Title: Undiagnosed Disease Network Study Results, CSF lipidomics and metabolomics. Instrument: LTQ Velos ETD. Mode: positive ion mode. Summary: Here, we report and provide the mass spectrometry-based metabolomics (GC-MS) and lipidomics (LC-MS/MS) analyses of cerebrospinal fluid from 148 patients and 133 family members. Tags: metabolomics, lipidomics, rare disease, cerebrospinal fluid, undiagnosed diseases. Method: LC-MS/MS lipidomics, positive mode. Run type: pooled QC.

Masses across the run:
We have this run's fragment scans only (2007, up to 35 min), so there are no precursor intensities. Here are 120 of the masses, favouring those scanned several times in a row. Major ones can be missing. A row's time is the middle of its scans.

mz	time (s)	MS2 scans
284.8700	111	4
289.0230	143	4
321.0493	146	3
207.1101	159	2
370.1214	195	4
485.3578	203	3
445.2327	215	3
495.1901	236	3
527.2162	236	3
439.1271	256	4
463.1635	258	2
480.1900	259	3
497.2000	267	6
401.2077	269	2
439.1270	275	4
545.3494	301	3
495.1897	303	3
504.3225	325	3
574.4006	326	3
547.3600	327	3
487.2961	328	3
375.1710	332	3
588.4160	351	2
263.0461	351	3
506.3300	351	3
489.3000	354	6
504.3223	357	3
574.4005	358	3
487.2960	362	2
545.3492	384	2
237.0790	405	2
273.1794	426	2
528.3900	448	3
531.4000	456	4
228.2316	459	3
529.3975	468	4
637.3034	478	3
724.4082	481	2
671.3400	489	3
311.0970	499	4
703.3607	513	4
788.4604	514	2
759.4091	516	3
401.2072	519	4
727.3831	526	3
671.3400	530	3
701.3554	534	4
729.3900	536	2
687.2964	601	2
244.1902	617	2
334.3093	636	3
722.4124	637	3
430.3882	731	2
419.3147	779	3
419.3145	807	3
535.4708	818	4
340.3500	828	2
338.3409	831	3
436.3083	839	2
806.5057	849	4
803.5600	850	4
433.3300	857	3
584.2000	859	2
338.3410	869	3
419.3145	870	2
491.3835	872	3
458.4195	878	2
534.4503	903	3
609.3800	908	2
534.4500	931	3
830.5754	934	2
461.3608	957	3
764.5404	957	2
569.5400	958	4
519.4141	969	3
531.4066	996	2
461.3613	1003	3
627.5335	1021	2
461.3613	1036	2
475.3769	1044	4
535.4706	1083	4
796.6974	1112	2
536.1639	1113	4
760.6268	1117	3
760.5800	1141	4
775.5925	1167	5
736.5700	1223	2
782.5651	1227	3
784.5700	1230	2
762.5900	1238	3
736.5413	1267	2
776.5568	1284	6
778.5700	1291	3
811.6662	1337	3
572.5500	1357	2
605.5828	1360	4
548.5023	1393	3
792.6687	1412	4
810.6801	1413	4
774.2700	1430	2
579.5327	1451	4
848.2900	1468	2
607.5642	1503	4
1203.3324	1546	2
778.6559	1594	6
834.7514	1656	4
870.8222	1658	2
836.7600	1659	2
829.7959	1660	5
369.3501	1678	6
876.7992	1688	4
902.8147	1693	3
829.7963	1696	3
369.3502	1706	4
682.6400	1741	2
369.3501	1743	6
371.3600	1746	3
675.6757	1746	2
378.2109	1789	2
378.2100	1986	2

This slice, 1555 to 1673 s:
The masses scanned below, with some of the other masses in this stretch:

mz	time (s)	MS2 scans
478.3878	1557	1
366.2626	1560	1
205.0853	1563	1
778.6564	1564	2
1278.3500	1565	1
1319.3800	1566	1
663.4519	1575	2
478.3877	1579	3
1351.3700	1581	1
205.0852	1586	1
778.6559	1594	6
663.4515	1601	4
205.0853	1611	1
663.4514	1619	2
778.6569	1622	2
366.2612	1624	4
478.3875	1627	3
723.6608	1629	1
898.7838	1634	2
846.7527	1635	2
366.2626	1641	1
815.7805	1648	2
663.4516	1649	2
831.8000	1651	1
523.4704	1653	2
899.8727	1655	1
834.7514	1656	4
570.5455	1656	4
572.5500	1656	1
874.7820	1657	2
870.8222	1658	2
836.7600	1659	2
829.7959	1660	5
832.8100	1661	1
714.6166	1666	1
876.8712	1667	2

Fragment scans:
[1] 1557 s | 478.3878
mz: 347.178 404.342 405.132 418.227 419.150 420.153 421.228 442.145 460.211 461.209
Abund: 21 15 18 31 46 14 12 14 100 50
Tentative composition C29H52NO4+. This scan alone may not settle the call. Some main peaks are unassigned, so the spectrum may be mixed.

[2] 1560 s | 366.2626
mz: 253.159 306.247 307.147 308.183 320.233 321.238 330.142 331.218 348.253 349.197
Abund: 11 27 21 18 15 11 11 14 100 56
C21H36NO4+; most likely C21H35NO4 as [M+H]+. No structure assigned.

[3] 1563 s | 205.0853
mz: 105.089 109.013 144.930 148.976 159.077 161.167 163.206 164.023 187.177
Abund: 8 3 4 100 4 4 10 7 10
Tentative composition C12H13O3+. This scan alone may not settle the call. Some main peaks are unassigned, so the spectrum may be mixed.

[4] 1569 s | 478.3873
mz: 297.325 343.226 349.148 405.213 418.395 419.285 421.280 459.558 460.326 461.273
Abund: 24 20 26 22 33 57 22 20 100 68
Tentative composition C29H52NO4+. This scan alone may not settle the call. Some main peaks are unassigned, so the spectrum may be mixed.

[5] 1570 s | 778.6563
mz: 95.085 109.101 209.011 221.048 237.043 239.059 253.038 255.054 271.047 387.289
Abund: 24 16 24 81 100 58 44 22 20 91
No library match. Formula: undetermined. Small ions: 109.101 C8H13+, 95.085 C7H11+.

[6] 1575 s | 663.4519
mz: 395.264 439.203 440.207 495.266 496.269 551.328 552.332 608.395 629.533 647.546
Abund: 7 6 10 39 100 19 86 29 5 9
[M+H]+ of C42H63O4P, probably Tris(2,4-di-tert-butylphenyl)phosphate, CC(C)(C)c1ccc(OP(=O)(Oc2ccc(C(C)(C)C)cc2C(C)(C)C)Oc2ccc(C(C)(C)C)cc2C(C)(C)C)c(C(C)(C)C)c1.

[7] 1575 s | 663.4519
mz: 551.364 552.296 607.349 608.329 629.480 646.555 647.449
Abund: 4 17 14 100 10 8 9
The ion is C42H64O4P+. This scan alone may not settle the call. Some main peaks are unassigned, so the spectrum may be mixed.

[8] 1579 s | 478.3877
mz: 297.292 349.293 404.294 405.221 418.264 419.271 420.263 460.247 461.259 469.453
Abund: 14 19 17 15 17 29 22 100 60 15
Tentative composition C29H52NO4+. Some main peaks are unassigned, so the spectrum may be mixed.

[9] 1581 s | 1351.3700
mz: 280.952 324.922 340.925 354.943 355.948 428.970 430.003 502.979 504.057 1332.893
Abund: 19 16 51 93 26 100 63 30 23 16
Likely siloxane background ion. This scan alone may not settle the call.

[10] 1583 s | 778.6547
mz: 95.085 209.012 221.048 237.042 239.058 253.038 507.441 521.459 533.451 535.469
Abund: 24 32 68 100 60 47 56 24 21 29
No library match. Formula: undetermined. Small ions: 95.085 C7H11+.

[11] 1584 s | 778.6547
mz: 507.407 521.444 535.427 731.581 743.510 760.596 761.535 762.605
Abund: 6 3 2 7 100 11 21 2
Tentative composition C47H88NO7+. This scan alone may not settle the call. Some main peaks are unassigned, so the spectrum may be mixed.

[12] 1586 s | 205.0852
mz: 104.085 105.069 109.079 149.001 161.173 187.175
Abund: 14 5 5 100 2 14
Tentative composition C12H13O3+. This scan alone may not settle the call. Some main peaks are unassigned, so the spectrum may be mixed.

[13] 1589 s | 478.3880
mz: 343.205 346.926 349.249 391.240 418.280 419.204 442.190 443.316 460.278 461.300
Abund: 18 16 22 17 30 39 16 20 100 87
Tentative composition C29H52NO4+. This scan alone may not settle the call. Some main peaks are unassigned, so the spectrum may be mixed.

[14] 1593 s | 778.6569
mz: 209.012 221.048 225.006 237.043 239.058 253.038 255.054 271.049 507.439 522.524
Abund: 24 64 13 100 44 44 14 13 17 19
Tentative composition C47H88NO7+. This scan alone may not settle the call.

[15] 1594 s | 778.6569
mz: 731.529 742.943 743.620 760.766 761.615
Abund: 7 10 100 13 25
Tentatively the lipid HexCer 41:2;O2 (C47H89NO8, [M+H-H2O]+). This scan alone may not settle the call.
Peak formulas, by exact mass: 743.620 = C47H83O6+ loss of H2O + NH3

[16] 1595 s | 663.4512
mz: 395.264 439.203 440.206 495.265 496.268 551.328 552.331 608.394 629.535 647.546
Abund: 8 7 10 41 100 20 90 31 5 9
[M+H]+ of C42H63O4P, probably Tris(2,4-di-tert-butylphenyl)phosphate, CC(C)(C)c1ccc(OP(=O)(Oc2ccc(C(C)(C)C)cc2C(C)(C)C)Oc2ccc(C(C)(C)C)cc2C(C)(C)C)c(C(C)(C)C)c1.

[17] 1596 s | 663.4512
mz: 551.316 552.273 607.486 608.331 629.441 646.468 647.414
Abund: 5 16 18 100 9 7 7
The ion is C42H64O4P+. This scan alone may not settle the call. Some main peaks are unassigned, so the spectrum may be mixed.

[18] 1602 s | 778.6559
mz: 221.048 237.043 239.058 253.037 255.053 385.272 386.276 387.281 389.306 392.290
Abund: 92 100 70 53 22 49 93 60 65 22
Tentative composition C47H88NO7+. This scan alone may not settle the call.

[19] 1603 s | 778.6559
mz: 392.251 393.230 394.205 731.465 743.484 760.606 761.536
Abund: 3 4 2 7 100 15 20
Tentative composition C47H88NO7+. This scan alone may not settle the call. Some main peaks are unassigned, so the spectrum may be mixed.

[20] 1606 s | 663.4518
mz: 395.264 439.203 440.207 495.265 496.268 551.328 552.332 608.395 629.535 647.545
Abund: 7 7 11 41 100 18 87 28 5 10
[M+H]+ of C42H63O4P, probably Tris(2,4-di-tert-butylphenyl)phosphate, CC(C)(C)c1ccc(OP(=O)(Oc2ccc(C(C)(C)C)cc2C(C)(C)C)Oc2ccc(C(C)(C)C)cc2C(C)(C)C)c(C(C)(C)C)c1.

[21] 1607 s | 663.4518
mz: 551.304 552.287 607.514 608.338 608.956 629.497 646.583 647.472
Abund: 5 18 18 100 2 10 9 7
The ion is C42H64O4P+. This scan alone may not settle the call. Some main peaks are unassigned, so the spectrum may be mixed.

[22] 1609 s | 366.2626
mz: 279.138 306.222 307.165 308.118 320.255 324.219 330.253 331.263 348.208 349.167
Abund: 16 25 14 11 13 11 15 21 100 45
Tentative composition C21H36NO4+. Some main peaks are unassigned, so the spectrum may be mixed.

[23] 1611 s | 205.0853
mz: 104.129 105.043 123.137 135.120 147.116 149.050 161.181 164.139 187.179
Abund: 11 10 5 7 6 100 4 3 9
Tentative composition C12H13O3+. This scan alone may not settle the call. Some main peaks are unassigned, so the spectrum may be mixed.

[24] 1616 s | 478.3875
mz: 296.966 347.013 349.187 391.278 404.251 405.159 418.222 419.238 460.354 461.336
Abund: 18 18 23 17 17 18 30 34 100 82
Tentative composition C29H52NO4+. Some main peaks are unassigned, so the spectrum may be mixed.

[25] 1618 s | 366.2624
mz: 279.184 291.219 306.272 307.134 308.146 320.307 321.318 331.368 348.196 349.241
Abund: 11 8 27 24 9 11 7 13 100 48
Tentative composition C21H36NO4+. This scan alone may not settle the call. Some main peaks are unassigned, so the spectrum may be mixed.

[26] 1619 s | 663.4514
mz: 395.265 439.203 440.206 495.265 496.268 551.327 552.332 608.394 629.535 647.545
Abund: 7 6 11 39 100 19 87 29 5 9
[M+H]+ of C42H63O4P, probably Tris(2,4-di-tert-butylphenyl)phosphate, CC(C)(C)c1ccc(OP(=O)(Oc2ccc(C(C)(C)C)cc2C(C)(C)C)Oc2ccc(C(C)(C)C)cc2C(C)(C)C)c(C(C)(C)C)c1.

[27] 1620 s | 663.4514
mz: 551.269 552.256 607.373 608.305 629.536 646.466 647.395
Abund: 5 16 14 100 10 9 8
The ion is C42H64O4P+. This scan alone may not settle the call. Some main peaks are unassigned, so the spectrum may be mixed.

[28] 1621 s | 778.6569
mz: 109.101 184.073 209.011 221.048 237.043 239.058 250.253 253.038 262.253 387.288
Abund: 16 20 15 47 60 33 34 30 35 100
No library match. Formula: undetermined. Small ions: 109.101 C8H13+.

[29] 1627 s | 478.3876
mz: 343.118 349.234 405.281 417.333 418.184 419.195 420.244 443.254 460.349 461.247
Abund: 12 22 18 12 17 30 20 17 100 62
Tentative composition C29H52NO4+. Some main peaks are unassigned, so the spectrum may be mixed.

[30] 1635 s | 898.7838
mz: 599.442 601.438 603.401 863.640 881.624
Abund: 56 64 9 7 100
The ion is C57H104NO6+. This scan alone may not settle the call. Some main peaks are unassigned, so the spectrum may be mixed.

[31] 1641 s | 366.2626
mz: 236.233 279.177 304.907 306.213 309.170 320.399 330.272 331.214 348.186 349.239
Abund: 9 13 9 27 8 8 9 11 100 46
Tentative composition C21H36NO4+. Some main peaks are unassigned, so the spectrum may be mixed.

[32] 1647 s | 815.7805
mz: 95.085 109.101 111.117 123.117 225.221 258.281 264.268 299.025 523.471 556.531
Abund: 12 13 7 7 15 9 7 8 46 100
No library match. Formula: undetermined. Small ions: 123.117 C9H15+, 111.117 C8H15+, 109.101 C8H13+, 95.085 C7H11+.

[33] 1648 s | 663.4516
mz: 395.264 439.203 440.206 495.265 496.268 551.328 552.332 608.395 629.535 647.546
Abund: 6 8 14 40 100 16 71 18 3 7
[M+H]+ of C42H63O4P, probably Tris(2,4-di-tert-butylphenyl)phosphate, CC(C)(C)c1ccc(OP(=O)(Oc2ccc(C(C)(C)C)cc2C(C)(C)C)Oc2ccc(C(C)(C)C)cc2C(C)(C)C)c(C(C)(C)C)c1.

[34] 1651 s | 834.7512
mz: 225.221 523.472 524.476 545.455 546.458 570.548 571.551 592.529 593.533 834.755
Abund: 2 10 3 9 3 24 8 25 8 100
Tentative composition C52H100NO6+. This scan alone may not settle the call.

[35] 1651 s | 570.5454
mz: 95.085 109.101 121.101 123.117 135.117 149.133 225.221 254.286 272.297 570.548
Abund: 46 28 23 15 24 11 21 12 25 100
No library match. Formula: undetermined. Small ions: 149.133 C11H17+, 135.117 C10H15+, 123.117 C9H15+, 121.101 C9H13+, 109.101 C8H13+, 95.085 C7H11+.

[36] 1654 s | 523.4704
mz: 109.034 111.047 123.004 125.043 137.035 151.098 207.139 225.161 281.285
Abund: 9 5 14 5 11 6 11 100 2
The ion is C33H63O4+. This scan alone may not settle the call.

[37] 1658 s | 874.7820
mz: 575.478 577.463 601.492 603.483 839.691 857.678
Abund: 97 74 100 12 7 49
Tentative composition C55H104NO6+. This scan alone may not settle the call. Some main peaks are unassigned, so the spectrum may be mixed.

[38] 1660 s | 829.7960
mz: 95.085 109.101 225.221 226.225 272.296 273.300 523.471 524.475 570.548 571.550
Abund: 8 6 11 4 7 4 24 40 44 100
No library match. Formula: undetermined. Small ions: 109.101 C8H13+, 95.085 C7H11+.

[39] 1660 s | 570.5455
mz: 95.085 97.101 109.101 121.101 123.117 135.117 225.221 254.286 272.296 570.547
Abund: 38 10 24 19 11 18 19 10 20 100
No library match. Formula: undetermined. Small ions: 135.117 C10H15+, 123.117 C9H15+, 121.101 C9H13+, 109.101 C8H13+, 97.101 C7H13+, 95.085 C7H11+.

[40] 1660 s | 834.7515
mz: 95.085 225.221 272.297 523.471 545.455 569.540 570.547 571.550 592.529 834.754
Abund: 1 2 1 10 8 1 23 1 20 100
Tentative composition C52H100NO6+. This scan alone may not settle the call.
Peak formulas, by exact mass: 95.085 = C7H11+; 225.221 = C15H29O+; 523.471 = C33H63O4+; 592.529 = C37H70NO4+; 834.754 = precursor

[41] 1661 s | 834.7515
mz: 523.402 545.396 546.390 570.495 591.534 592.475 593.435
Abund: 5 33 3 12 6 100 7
Tentative composition C52H100NO6+. This scan alone may not settle the call.

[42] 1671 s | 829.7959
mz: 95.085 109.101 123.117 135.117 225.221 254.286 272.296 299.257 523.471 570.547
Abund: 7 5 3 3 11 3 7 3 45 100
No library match. Formula: undetermined. Small ions: 109.101 C8H13+, 95.085 C7H11+.

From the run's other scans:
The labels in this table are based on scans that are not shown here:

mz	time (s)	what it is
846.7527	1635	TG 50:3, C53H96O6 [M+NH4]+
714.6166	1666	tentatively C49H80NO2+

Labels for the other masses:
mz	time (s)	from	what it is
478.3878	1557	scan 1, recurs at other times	tentatively C29H52NO4+ (the spectrum may be mixed) (perhaps background, or a peak's tail)
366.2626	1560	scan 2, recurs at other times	probably C21H35NO4 [M+H]+ (perhaps background, or a peak's tail)
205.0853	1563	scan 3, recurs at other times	tentatively C12H13O3+ (the spectrum may be mixed) (perhaps background, or a peak's tail)
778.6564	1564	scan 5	not assigned
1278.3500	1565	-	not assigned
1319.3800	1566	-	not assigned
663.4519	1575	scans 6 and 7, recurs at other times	likely Tris(2,4-di-tert-butylphenyl)phosphate, C42H63O4P [M+H]+, usually a lab contaminant (perhaps background, or a peak's tail)
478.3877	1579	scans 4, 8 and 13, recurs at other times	tentatively C29H52NO4+ (the spectrum may be mixed) (perhaps background, or a peak's tail)
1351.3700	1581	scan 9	probably a siloxane background ion
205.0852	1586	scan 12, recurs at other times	tentatively C12H13O3+ (the spectrum may be mixed) (perhaps background, or a peak's tail)
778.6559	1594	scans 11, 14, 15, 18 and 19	tentatively HexCer 41:2;O2, C47H89NO8 [M+H-H2O]+
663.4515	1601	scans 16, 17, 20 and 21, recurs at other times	likely Tris(2,4-di-tert-butylphenyl)phosphate, C42H63O4P [M+H]+, usually a lab contaminant (perhaps background, or a peak's tail)
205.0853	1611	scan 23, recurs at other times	tentatively C12H13O3+ (the spectrum may be mixed) (perhaps background, or a peak's tail)
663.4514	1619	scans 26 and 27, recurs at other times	likely Tris(2,4-di-tert-butylphenyl)phosphate, C42H63O4P [M+H]+, usually a lab contaminant (perhaps background, or a peak's tail)
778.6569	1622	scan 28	not assigned
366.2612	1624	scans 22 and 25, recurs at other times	tentatively C21H36NO4+ (the spectrum may be mixed) (perhaps background, or a peak's tail)
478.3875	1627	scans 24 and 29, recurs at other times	tentatively C29H52NO4+ (the spectrum may be mixed) (perhaps background, or a peak's tail)
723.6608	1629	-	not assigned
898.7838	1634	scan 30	probably C57H104NO6+ (the spectrum may be mixed)
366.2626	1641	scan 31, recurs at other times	tentatively C21H36NO4+ (the spectrum may be mixed) (perhaps background, or a peak's tail)
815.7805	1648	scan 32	not assigned
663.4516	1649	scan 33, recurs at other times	likely Tris(2,4-di-tert-butylphenyl)phosphate, C42H63O4P [M+H]+, usually a lab contaminant (perhaps background, or a peak's tail)
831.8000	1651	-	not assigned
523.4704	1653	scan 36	probably C33H63O4+
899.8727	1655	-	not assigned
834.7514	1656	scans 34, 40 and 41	tentatively C52H100NO6+
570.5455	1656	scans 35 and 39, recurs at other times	not assigned (perhaps background, or a peak's tail)
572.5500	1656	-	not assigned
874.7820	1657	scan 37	tentatively C55H104NO6+ (the spectrum may be mixed)
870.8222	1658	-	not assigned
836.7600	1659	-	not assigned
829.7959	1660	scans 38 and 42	not assigned
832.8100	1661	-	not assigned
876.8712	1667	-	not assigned